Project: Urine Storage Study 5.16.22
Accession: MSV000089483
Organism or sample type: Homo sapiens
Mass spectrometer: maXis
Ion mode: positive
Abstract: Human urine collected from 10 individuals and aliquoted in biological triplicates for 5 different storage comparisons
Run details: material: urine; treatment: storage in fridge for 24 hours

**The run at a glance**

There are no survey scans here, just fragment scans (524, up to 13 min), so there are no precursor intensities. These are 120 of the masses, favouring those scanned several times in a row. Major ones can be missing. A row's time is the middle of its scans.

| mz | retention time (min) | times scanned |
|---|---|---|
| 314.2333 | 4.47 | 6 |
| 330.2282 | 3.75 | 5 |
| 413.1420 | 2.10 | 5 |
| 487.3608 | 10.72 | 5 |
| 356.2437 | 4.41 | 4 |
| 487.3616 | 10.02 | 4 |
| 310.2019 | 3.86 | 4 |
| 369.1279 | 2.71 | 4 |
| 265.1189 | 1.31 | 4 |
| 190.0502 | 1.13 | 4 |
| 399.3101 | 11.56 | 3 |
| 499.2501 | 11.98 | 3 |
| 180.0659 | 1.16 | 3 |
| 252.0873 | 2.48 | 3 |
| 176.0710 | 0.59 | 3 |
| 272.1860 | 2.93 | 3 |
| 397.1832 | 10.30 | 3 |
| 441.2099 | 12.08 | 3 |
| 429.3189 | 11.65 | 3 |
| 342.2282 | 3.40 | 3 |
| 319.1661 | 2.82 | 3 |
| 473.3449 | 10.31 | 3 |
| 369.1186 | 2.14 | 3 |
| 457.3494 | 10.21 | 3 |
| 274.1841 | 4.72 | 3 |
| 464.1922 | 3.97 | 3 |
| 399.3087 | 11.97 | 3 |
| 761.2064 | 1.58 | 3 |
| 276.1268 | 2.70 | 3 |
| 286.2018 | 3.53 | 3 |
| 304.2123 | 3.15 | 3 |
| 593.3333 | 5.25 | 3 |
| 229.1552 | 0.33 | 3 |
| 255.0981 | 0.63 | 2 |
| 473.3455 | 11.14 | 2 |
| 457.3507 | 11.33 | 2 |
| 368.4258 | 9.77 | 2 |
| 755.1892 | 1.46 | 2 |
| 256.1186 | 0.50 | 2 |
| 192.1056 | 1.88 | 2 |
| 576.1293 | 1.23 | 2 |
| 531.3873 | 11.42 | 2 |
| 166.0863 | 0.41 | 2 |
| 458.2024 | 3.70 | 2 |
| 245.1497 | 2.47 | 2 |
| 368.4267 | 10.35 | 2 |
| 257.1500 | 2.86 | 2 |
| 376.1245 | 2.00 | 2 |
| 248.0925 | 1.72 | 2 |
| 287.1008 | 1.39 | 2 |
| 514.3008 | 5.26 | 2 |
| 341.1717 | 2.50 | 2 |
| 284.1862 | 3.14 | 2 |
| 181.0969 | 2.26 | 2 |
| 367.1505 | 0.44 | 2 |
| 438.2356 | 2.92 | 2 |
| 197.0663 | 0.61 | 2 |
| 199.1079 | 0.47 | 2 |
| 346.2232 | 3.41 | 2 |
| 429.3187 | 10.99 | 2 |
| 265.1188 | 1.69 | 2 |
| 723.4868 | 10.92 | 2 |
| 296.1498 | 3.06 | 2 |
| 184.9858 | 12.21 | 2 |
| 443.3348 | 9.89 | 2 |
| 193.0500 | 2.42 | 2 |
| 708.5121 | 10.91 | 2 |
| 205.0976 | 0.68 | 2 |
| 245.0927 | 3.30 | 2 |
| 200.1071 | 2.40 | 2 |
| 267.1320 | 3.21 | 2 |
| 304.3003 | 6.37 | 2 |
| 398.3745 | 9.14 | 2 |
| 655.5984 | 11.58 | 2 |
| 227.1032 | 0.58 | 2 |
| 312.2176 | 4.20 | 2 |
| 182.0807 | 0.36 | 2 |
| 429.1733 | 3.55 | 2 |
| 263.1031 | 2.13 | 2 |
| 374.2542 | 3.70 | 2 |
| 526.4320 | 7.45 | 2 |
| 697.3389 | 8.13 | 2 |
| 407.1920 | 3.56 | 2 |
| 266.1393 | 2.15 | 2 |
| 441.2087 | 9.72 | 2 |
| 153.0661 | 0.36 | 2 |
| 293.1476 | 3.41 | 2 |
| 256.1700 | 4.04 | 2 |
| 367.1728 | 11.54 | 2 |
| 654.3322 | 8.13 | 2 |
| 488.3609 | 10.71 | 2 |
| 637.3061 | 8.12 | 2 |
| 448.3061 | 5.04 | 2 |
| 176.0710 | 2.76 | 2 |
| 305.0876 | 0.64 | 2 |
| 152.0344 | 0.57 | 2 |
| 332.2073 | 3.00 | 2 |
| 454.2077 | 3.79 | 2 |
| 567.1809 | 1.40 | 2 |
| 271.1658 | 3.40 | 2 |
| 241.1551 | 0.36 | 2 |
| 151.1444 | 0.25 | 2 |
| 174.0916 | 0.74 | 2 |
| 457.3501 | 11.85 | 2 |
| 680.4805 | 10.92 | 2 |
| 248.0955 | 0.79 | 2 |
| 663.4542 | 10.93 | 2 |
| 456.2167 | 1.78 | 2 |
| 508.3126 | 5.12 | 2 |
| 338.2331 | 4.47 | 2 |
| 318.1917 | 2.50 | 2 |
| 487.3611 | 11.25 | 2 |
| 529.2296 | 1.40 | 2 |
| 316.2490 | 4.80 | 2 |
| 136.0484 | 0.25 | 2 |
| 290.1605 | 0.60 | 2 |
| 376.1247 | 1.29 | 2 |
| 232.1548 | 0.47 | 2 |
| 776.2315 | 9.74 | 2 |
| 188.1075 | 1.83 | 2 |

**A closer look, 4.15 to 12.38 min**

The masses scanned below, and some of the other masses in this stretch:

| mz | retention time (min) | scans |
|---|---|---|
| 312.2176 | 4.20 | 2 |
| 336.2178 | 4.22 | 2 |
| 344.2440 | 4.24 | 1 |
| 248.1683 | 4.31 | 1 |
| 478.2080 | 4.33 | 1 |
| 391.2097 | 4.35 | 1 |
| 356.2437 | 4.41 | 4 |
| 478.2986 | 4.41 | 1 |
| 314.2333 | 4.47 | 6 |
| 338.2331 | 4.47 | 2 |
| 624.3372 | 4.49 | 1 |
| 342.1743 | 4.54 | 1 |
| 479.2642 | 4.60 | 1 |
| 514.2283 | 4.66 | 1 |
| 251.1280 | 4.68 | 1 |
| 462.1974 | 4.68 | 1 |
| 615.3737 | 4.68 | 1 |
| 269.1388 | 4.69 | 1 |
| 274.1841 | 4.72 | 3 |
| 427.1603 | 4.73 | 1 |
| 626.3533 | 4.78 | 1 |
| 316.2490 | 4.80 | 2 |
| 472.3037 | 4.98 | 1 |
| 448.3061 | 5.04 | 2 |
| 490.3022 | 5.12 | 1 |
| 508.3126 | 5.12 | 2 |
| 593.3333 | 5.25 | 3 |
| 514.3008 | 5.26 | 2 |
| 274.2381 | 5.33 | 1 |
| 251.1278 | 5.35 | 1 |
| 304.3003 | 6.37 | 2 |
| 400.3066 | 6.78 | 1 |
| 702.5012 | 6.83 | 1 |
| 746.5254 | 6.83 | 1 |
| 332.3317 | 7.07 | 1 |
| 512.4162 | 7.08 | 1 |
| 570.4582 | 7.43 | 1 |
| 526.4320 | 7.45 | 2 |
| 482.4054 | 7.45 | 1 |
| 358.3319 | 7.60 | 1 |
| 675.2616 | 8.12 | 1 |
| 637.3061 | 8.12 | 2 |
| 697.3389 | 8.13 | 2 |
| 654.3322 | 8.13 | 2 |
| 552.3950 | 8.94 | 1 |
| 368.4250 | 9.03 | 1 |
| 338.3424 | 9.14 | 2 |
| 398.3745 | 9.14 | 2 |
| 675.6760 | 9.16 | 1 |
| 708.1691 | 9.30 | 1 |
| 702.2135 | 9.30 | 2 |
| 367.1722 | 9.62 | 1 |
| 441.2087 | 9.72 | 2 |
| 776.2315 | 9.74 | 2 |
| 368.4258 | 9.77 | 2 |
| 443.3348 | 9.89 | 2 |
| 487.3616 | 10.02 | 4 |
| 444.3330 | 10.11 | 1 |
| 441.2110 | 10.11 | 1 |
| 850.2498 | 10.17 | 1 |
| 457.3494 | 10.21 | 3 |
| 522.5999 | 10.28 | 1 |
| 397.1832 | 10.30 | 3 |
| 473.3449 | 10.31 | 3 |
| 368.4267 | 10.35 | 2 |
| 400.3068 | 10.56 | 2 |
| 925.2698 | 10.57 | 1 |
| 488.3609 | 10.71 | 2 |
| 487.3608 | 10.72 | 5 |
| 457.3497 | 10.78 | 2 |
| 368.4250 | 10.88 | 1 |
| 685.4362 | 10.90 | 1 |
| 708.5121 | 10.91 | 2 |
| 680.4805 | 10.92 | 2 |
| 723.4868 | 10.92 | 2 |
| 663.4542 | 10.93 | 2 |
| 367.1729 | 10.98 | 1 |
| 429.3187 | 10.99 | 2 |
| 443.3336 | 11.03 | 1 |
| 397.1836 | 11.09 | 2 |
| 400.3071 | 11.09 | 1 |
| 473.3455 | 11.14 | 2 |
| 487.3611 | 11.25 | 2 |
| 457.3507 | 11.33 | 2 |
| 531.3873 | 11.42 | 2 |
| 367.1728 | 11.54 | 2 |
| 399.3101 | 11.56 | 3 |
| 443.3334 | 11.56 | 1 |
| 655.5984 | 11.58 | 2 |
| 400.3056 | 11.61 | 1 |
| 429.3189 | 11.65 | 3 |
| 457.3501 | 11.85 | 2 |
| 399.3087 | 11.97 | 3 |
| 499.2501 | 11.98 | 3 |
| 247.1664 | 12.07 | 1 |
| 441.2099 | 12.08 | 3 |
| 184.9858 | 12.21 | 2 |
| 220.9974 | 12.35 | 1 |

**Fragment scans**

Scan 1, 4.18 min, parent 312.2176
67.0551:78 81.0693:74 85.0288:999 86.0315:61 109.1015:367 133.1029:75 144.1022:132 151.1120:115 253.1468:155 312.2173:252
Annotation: Ion formula C17H30NO4+; adduct and structure open. Estimated probability 1.00.
Peaks:
m/z 67.0551 C5H7+
m/z 81.0693 C6H9+
m/z 85.0288 C4H5O2+
m/z 109.1015 C8H13+
m/z 144.1022 C7H14NO2+
m/z 151.1120 C10H15O+
m/z 312.2173 C17H30NO4+ (precursor)

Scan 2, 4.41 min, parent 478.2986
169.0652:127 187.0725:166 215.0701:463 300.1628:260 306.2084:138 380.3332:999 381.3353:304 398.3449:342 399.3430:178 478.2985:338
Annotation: Best ion formula, uncertain: C27H44NO4S+. Estimated probability 0.54.
Peaks:
m/z 169.0652 C12H9O+
m/z 215.0701 C13H11O3+
m/z 300.1628 C15H26NO3S+
m/z 306.2084 C18H28NO3+
m/z 380.3332 C27H42N+ loss of H2O4S
m/z 478.2985 C27H44NO4S+ (precursor)

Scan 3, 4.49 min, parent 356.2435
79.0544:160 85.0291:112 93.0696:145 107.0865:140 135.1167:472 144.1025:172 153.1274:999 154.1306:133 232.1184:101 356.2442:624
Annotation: Ion formula C19H34NO5+; adduct and structure open. Estimated probability 0.99.
Peaks:
m/z 79.0544 C6H7+
m/z 85.0291 C4H5O2+
m/z 93.0696 C7H9+
m/z 107.0865 C8H11+
m/z 135.1167 C10H15+
m/z 144.1025 C7H14NO2+
m/z 153.1274 C10H17O+
m/z 232.1184 C10H18NO5+
m/z 356.2442 C19H34NO5+ (precursor)

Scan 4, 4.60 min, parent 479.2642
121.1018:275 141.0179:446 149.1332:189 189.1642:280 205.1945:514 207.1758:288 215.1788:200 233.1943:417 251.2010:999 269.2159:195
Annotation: Small ions: 149.1332 C11H17+, 121.1018 C9H13+.

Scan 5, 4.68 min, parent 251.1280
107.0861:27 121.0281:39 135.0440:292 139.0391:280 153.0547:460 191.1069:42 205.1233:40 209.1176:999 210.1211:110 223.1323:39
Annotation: Ion formula C14H19O4+; adduct and structure open. Estimated probability 1.00.
Peaks:
m/z 135.0440 C8H7O2+
m/z 139.0391 C7H7O3+
m/z 153.0547 C8H9O3+ loss of C6H10O
m/z 191.1069 C12H15O2+ loss of C2H4O2
m/z 205.1233 C13H17O2+ loss of CH2O2
m/z 209.1176 C12H17O3+ loss of C2H2O

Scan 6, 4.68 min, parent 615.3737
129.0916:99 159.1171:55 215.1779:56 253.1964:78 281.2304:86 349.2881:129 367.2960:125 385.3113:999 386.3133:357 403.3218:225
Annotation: C32H55O11+; most likely C32H54O11 as [M+H]+. No structure assigned. Estimated probability 0.92.
Peaks:
m/z 129.0916 C7H13O2+
m/z 159.1171 C12H15+
m/z 253.1964 C19H25+
m/z 385.3113 C26H41O2+
m/z 403.3218 C26H43O3+

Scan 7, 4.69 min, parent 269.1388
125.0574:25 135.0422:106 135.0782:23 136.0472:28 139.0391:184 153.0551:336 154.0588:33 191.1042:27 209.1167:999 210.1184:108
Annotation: [M+H]+ of C14H20O5; best candidate, uncertain: CCCCCc1oc(CCC(=O)O)c(C(=O)O)c1C. Estimated probability 0.52.
Peaks:
m/z 139.0391 C7H7O3+
m/z 153.0551 C8H9O3+
m/z 209.1167 C12H17O3+ loss of C2H4O2
Chance of each structure for C14H20O5 [M+H]+:
CCCCCc1oc(CCC(=O)O)c(C(=O)O)c1C, p=0.52
other, p=0.48

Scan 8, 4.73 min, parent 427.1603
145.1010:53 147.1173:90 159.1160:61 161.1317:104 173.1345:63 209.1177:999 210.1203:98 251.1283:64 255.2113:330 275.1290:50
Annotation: Ion formula C20H27O10+; adduct and structure open. Estimated probability 0.94.
Peaks:
m/z 145.1010 C11H13+
m/z 147.1173 C11H15+
m/z 209.1177 C12H17O3+
m/z 251.1283 C14H19O4+
m/z 275.1290 C16H19O4+

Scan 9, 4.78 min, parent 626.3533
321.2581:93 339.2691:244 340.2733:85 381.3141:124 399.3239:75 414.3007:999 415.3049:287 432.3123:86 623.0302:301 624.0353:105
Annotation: C32H52NO11+; most likely C32H51NO11 as [M+H]+. No structure assigned. Estimated probability 0.96.
Peaks:
m/z 321.2581 C24H33+
m/z 339.2691 C24H35O+
m/z 414.3007 C26H40NO3+
m/z 432.3123 C26H42NO4+
Chance of each structure for C32H51NO11 [M+H]+:
Glycochenodeoxycholic acid 3-glucuronide, CC(CCC(=O)NCC(=O)O)C1CCC2C3C(O)CC4CC(OC5OC(C(=O)O)C(O)C(O)C5O)CCC4(C)C3CCC12C, p=0.23
CC(CCC(=O)NCC(=O)O)C1CCC2C3CCC4CC(OC5OC(C(=O)O)C(O)C(O)C5O)CCC4(C)C3CC(O)C12C (in silico), p=0.13
other, p=0.64

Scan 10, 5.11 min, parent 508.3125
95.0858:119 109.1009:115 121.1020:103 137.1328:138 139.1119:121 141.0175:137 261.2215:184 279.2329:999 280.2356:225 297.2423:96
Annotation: C24H46NO10+; most likely C24H42O10 as [M+NH4]+. No structure assigned. Estimated probability 0.98.
Peaks:
m/z 95.0858 C7H11+
m/z 109.1009 C8H13+
m/z 121.1020 C9H13+
m/z 137.1328 C10H17+
m/z 139.1119 C9H15O+
m/z 261.2215 C18H29O+
m/z 279.2329 C18H31O2+
m/z 297.2423 C18H33O3+
Chance of each structure for C24H42O10 [M+NH4]+:
12-Hydroxy-13-O-glucuronoside-octadec-9Z-enoate, CCCCCC(O)C(CC=CCCCCCCCC(=O)O)OC1OC(C(=O)O)C(O)C(O)C1O, p=0.10
9-Hydroxy-10-O-glucuronoside-12Z-octadecenoate, CCCCCC=CCC(OC1OC(C(=O)O)C(O)C(O)C1O)C(O)CCCCCCCC(=O)O, p=0.08
12-O-Glucuronoside-13-hydroxyoctadec-9Z-enoate, CCCCCC(OC1OC(C(=O)O)C(O)C(O)C1O)C(O)CC=CCCCCCCCC(=O)O, p=0.08
10-Hydroxy-octadec-12Z-enoate-9-glucuronide, CCCCCC=CCC(O)C(CCCCCCCC(=O)O)OC1OC(C(=O)O)C(O)C(O)C1O, p=0.07
other, p=0.67

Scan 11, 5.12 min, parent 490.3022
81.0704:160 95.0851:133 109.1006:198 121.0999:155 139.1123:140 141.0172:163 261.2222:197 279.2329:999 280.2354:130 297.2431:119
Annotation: C24H44NO9+; most likely C24H40O9 as [M+NH4]+. No structure assigned. Estimated probability 0.98.
Peaks:
m/z 81.0704 C6H9+
m/z 95.0851 C7H11+
m/z 109.1006 C8H13+
m/z 139.1123 C9H15O+
m/z 261.2222 C18H29O+
m/z 279.2329 C18H31O2+
m/z 297.2431 C18H33O3+

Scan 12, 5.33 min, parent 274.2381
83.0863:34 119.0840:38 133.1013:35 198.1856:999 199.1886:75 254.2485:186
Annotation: C15H32NO3+; most likely C15H31NO3 as [M+H]+. No structure assigned. Estimated probability 0.96.
Peaks:
m/z 198.1856 C12H24NO+ loss of C3H8O2
Chance of each structure for C15H31NO3 [M+H]+:
N-[2-(2-methoxyethoxy)ethyl]decanamide, CCCCCCCCCC(=O)NCCOCCOC, p=0.13
other, p=0.87

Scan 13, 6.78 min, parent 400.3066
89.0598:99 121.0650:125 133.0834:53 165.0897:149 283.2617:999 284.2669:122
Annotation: Best ion formula, uncertain: C22H42NO5+. The call may need more than this one scan.

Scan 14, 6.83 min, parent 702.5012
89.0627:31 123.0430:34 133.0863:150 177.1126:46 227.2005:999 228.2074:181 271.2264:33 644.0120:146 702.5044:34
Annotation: Likely CCCCCCCCCCCC(=O)OCCOCCOCCOCCOCCOCCOCCOCCOCCOCCOCCO or a close isomer (C34H68O13, [M+NH4]+). Estimated probability 0.74.
Peaks:
m/z 133.0863 C6H13O3+
m/z 177.1126 C8H17O4+
m/z 227.2005 C14H27O2+
m/z 702.5044 C34H72NO13+ (precursor)

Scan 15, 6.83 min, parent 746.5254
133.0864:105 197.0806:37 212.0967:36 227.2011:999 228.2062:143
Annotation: Likely CCCCCCCCCCCC(=O)OCCOCCOCCOCCOCCOCCOCCOCCOCCOCCOCCOCCO or a close isomer (C36H72O14, [M+NH4]+). Estimated probability 0.70.
Peaks:
m/z 133.0864 C6H13O3+
m/z 227.2011 C14H27O2+

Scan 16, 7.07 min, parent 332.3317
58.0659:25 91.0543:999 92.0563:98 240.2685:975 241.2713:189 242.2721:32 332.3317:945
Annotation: Benzyl-dimethyl-tetradecylammonium, CCCCCCCCCCCCCC[N+](C)(C)Cc1ccccc1 or a close isomer (C23H42N, [M]+). Estimated probability 0.96.
Peaks:
m/z 91.0543 C7H7+
m/z 240.2685 C16H34N+ loss of C7H8
m/z 332.3317 C23H42N+ (precursor)

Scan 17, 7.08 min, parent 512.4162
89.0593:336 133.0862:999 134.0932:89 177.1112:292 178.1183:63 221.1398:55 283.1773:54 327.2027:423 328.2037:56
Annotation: C26H58NO8+; most likely C26H54O8 as [M+NH4]+. No structure assigned. Estimated probability 0.94. Likely class: Organooxygen compounds.
Peaks:
m/z 89.0593 C4H9O2+
m/z 133.0862 C6H13O3+
m/z 221.1398 C10H21O5+
m/z 327.2027 C14H31O8+
Chance of each structure for C26H54O8 [M+NH4]+:
Dodecylheptaglycol, CCCCCCCCCCCCOCCOCCOCCOCCOCCOCCOCCO, p=0.38
CCCCCCCCCCC(C)OCCOCCOCCOCCOCCOCCOCCO (in silico), p=0.04
CCCCCCCC(CCCC)OCCOCCOCCOCCOCCOCCOCCO, p=0.04
other, p=0.54

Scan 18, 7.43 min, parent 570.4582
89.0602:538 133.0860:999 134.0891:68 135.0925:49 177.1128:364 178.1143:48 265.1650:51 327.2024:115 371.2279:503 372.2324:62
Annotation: C29H64NO9+; most likely C29H60O9 as [M+NH4]+. No structure assigned. Estimated probability 0.95. Likely class: Organooxygen compounds.
Peaks:
m/z 89.0602 C4H9O2+
m/z 133.0860 C6H13O3+
m/z 177.1128 C8H17O4+
m/z 265.1650 C12H25O6+
m/z 327.2024 C14H31O8+
m/z 371.2279 C16H35O9+
Chance of each structure for C29H60O9 [M+NH4]+:
CCCCCCCCCCCC(C)OCCOCCOCCOCCOCCOCCOCCOCCO, p=0.26
CCCCCCCCCCCCCOCCOCCOCCOCCOCCOCCOCCOCCO, p=0.14
CCCCCCCCCCC(CC)OCCOCCOCCOCCOCCOCCOCCOCCO (in silico), p=0.04
CCCCCCC(CCCCCC)OCCOCCOCCOCCOCCOCCOCCOCCO (in silico), p=0.03
other, p=0.53

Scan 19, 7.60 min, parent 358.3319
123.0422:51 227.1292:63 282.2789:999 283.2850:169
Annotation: Ion formula C21H44NO3+; adduct and structure open. Estimated probability 0.94.
Peaks:
m/z 282.2789 C18H36NO+ loss of C3H8O2

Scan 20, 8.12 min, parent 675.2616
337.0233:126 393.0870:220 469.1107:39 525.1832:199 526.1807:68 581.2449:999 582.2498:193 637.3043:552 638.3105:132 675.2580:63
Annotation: Best ion formula, uncertain: C33H50KO8P2+.

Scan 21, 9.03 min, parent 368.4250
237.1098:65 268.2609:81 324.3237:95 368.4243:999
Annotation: Best ion formula, uncertain: C25H54N+.

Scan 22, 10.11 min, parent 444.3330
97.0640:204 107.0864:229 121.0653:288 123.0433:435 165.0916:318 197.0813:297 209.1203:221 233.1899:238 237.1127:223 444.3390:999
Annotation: Ion formula C24H46NO6+; adduct and structure open. A better scan would help confirm this. Estimated probability 0.96.
Peaks:
m/z 97.0640 C6H9O+
m/z 107.0864 C8H11+
m/z 121.0653 C8H9O+
m/z 165.0916 C10H13O2+
m/z 197.0813 C10H13O4+
m/z 209.1203 C15H15N+•
m/z 233.1899 C16H25O+
m/z 237.1127 C13H17O4+

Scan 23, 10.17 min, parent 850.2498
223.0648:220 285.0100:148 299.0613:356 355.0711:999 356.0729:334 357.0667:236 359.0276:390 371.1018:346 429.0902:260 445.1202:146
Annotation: Reads as siloxane background ion. Estimated probability 0.95.

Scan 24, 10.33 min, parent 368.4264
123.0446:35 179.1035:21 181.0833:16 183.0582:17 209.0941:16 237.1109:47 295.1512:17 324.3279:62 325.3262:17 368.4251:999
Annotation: Best ion formula, uncertain: C25H54N+.

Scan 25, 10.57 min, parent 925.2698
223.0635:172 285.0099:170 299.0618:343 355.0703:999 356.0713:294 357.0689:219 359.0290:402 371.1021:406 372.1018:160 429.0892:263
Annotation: Reads as siloxane background ion. Estimated probability 0.95.

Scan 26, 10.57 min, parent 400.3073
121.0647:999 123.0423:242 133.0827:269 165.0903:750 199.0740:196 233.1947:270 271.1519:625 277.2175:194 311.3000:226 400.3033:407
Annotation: Ion formula C22H42NO5+; adduct and structure open. A better scan would help confirm this.

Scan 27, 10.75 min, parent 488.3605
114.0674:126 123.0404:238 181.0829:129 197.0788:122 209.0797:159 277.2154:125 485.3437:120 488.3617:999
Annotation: Best ion formula, uncertain: C26H50NO7+. A better scan would help confirm this.

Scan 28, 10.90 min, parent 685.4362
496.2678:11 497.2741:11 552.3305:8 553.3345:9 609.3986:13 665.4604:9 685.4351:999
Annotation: Best ion formula, uncertain: C42H63NaO4P+. This ion alone may not settle the call.

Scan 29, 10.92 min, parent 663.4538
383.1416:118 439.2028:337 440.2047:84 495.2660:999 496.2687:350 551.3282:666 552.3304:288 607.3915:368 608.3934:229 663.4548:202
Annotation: Neutral formula C42H63O4P ([M+H]+); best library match Tris(2,4-di-tert-butylphenyl)phosphate, SMILES CC(C)(C)c1ccc(OP(=O)(Oc2ccc(C(C)(C)C)cc2C(C)(C)C)Oc2ccc(C(C)(C)C)cc2C(C)(C)C)c(C(C)(C)C)c1.
Peaks:
m/z 383.1416 C22H24O4P+
m/z 439.2028 C26H32O4P+
m/z 495.2660 C30H40O4P+
m/z 551.3282 C34H48O4P+
m/z 607.3915 C38H56O4P+ loss of C4H8
m/z 663.4548 C42H64O4P+ (precursor)

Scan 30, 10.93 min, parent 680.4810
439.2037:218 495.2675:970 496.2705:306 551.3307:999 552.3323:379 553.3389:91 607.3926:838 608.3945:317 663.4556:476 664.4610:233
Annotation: Elutes with scan 29, and together they fit one molecule, C42H63O4P, as [M+H]+ there and [M+NH4]+ here. [M+NH4]+ of C42H63O4P, probably Tris(2,4-di-tert-butylphenyl)phosphate, CC(C)(C)c1ccc(OP(=O)(Oc2ccc(C(C)(C)C)cc2C(C)(C)C)Oc2ccc(C(C)(C)C)cc2C(C)(C)C)c(C(C)(C)C)c1. Estimated probability 0.80.
Peaks:
m/z 439.2037 C26H32O4P+
m/z 495.2675 C30H40O4P+
m/z 551.3307 C34H48O4P+
m/z 607.3926 C38H56O4P+ loss of C4H11N
m/z 663.4556 C42H64O4P+ loss of NH3
Chance of each structure for C42H63O4P [M+NH4]+:
Tris(2,4-di-tert-butylphenyl)phosphate, CC(C)(C)c1ccc(OP(=O)(Oc2ccc(C(C)(C)C)cc2C(C)(C)C)Oc2ccc(C(C)(C)C)cc2C(C)(C)C)c(C(C)(C)C)c1, p=0.80
other, p=0.20

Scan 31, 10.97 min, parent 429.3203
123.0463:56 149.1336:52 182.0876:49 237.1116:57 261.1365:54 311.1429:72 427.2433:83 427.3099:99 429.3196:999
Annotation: Best ion formula, uncertain: C24H45O6+. A better scan would help confirm this.

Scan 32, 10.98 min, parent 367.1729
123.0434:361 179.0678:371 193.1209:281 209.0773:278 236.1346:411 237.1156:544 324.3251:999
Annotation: Best ion formula, uncertain: C17H28NaO7+. The call may need more than this one scan. Some main peaks are unassigned, so the spectrum may be mixed.

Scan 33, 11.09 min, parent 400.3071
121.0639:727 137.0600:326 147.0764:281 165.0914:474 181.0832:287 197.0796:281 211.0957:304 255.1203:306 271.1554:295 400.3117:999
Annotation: Ion formula C22H42NO5+; adduct and structure open. A better scan would help confirm this.

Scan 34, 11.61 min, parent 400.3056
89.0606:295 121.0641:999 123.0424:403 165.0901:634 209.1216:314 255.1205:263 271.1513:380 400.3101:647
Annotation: Best ion formula, uncertain: C22H42NO5+. A better scan would help confirm this.

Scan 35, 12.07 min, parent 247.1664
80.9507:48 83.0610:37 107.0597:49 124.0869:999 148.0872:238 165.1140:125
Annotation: Best ion formula, uncertain: C12H19N6+. Estimated probability 0.74.
Peaks:
m/z 107.0597 C6H7N2+
m/z 124.0869 C6H10N3+
m/z 148.0872 C8H10N3+ loss of C4H9N3
m/z 165.1140 C8H13N4+ loss of C4H6N2

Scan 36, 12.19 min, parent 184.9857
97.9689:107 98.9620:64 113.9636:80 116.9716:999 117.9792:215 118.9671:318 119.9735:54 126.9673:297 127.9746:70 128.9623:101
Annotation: Reads as inorganic or metal-containing ion. Estimated probability 0.80.

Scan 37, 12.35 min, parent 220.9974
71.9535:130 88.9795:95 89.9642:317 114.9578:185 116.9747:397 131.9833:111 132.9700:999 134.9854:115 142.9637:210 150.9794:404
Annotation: Reads as inorganic or metal-containing ion. Estimated probability 0.80.

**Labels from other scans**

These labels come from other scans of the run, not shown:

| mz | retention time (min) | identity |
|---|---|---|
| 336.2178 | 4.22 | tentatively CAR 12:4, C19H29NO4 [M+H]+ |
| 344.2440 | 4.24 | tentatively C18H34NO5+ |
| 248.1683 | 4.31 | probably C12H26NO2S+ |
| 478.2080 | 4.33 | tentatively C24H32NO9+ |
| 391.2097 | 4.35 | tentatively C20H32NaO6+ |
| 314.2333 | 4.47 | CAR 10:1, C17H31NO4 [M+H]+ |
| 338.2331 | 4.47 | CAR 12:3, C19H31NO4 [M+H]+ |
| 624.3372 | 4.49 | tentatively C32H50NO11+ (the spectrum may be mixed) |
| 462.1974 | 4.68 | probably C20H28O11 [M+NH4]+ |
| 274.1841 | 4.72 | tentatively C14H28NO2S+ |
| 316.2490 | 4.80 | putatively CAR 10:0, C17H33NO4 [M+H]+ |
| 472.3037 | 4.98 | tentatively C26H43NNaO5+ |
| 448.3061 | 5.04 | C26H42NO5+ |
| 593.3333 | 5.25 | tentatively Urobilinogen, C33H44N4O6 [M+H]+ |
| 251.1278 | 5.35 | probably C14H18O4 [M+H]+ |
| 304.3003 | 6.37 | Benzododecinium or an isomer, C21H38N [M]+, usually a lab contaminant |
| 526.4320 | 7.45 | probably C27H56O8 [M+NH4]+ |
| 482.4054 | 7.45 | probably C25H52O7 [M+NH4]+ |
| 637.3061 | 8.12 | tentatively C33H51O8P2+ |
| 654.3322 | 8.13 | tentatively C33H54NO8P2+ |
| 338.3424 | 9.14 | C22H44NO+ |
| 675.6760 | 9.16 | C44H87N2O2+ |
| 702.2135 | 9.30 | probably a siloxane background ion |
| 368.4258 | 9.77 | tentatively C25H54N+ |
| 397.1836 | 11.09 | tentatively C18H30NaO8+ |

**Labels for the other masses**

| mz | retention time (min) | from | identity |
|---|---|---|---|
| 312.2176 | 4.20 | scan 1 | C17H30NO4+ |
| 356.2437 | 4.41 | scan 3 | C19H34NO5+ |
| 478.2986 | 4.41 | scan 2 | tentatively C27H44NO4S+ |
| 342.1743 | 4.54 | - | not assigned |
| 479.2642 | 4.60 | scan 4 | not assigned |
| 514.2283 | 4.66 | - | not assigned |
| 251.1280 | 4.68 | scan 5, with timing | probably [M+H-H2O]+ of the molecule that gives 269.1388 (tentatively CCCCCc1oc(CCC(=O)O)c(C(=O)O)c1C) |
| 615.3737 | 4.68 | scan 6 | probably C32H54O11 [M+H]+ |
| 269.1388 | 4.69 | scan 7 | tentatively CCCCCc1oc(CCC(=O)O)c(C(=O)O)c1C, C14H20O5 [M+H]+ |
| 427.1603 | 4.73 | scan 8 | C20H27O10+ |
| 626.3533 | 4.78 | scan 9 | probably C32H51NO11 [M+H]+ |
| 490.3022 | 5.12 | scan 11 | probably C24H40O9 [M+NH4]+ |
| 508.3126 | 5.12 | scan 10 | probably C24H42O10 [M+NH4]+ |
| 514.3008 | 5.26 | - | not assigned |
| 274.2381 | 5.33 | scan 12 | probably C15H31NO3 [M+H]+ |
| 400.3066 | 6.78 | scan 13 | tentatively C22H42NO5+ |
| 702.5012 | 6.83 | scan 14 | likely CCCCCCCCCCCC(=O)OCCOCCOCCOCCOCCOCCOCCOCCOCCOCCOCCO or an isomer, C34H68O13 [M+NH4]+, usually a lab contaminant |
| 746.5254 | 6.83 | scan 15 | likely CCCCCCCCCCCC(=O)OCCOCCOCCOCCOCCOCCOCCOCCOCCOCCOCCOCCO or an isomer, C36H72O14 [M+NH4]+, usually a lab contaminant |
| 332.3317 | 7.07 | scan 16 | Benzyl-dimethyl-tetradecylammonium or an isomer, C23H42N [M]+, usually a lab contaminant |
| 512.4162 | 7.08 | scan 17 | probably C26H54O8 [M+NH4]+ |
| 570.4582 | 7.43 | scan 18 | probably C29H60O9 [M+NH4]+ |
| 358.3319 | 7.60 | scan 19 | C21H44NO3+ |
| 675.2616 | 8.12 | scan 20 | tentatively C33H50KO8P2+ |
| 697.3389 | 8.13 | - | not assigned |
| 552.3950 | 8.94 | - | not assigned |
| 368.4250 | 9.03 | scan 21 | tentatively C25H54N+ |
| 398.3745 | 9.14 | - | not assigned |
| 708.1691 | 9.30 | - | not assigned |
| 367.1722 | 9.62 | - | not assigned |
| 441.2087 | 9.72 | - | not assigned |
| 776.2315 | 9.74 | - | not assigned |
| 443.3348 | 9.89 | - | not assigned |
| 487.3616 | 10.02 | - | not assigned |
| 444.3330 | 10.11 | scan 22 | probably C24H46NO6+ |
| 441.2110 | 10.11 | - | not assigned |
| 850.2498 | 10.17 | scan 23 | probably a siloxane background ion |
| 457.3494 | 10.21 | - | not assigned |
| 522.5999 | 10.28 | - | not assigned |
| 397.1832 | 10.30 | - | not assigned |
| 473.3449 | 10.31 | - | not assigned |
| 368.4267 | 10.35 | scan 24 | tentatively C25H54N+ |
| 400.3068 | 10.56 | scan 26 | probably C22H42NO5+ |
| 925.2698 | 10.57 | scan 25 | probably a siloxane background ion |
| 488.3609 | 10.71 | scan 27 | tentatively C26H50NO7+ |
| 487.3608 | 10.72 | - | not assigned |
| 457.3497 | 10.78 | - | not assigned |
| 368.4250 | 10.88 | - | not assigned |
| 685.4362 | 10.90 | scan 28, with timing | probably [M+Na]+ of the molecule that gives 663.4542 (putatively Tris(2,4-di-tert-butylphenyl)phosphate), usually a lab contaminant |
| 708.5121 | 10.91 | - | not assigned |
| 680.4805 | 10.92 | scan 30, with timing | probably [M+NH4]+ of the molecule that gives 663.4542 (putatively Tris(2,4-di-tert-butylphenyl)phosphate), usually a lab contaminant |
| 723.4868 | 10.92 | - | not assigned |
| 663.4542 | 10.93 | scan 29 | putatively Tris(2,4-di-tert-butylphenyl)phosphate, C42H63O4P [M+H]+, usually a lab contaminant |
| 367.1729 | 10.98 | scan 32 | tentatively C17H28NaO7+ (the spectrum may be mixed) |
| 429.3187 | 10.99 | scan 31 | tentatively C24H45O6+ |
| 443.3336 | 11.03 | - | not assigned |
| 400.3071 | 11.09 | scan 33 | probably C22H42NO5+ |
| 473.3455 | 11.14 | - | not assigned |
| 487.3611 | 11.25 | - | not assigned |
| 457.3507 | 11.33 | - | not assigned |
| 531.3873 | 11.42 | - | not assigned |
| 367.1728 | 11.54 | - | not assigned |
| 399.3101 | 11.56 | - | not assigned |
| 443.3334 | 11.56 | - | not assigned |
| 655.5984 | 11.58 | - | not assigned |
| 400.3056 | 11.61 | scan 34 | tentatively C22H42NO5+ |
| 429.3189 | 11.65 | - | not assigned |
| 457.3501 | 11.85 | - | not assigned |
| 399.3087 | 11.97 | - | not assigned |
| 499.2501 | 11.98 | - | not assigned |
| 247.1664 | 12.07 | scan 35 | tentatively C12H19N6+ |
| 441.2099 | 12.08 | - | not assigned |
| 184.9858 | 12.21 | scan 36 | probably an inorganic or metal-containing ion |
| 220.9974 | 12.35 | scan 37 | probably an inorganic or metal-containing ion |

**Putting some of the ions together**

- At 4.69 min, 2 masses probably come from one molecule, tentatively CCCCCc1oc(CCC(=O)O)c(C(=O)O)c1C (C14H20O5): 269.1388 [M+H]+ and 251.1280 [M+H-H2O]+.
- At 10.93 min, 3 masses probably come from one molecule, putatively Tris(2,4-di-tert-butylphenyl)phosphate (C42H63O4P), usually a lab contaminant: 663.4542 [M+H]+, 685.4362 [M+Na]+ and 680.4805 [M+NH4]+.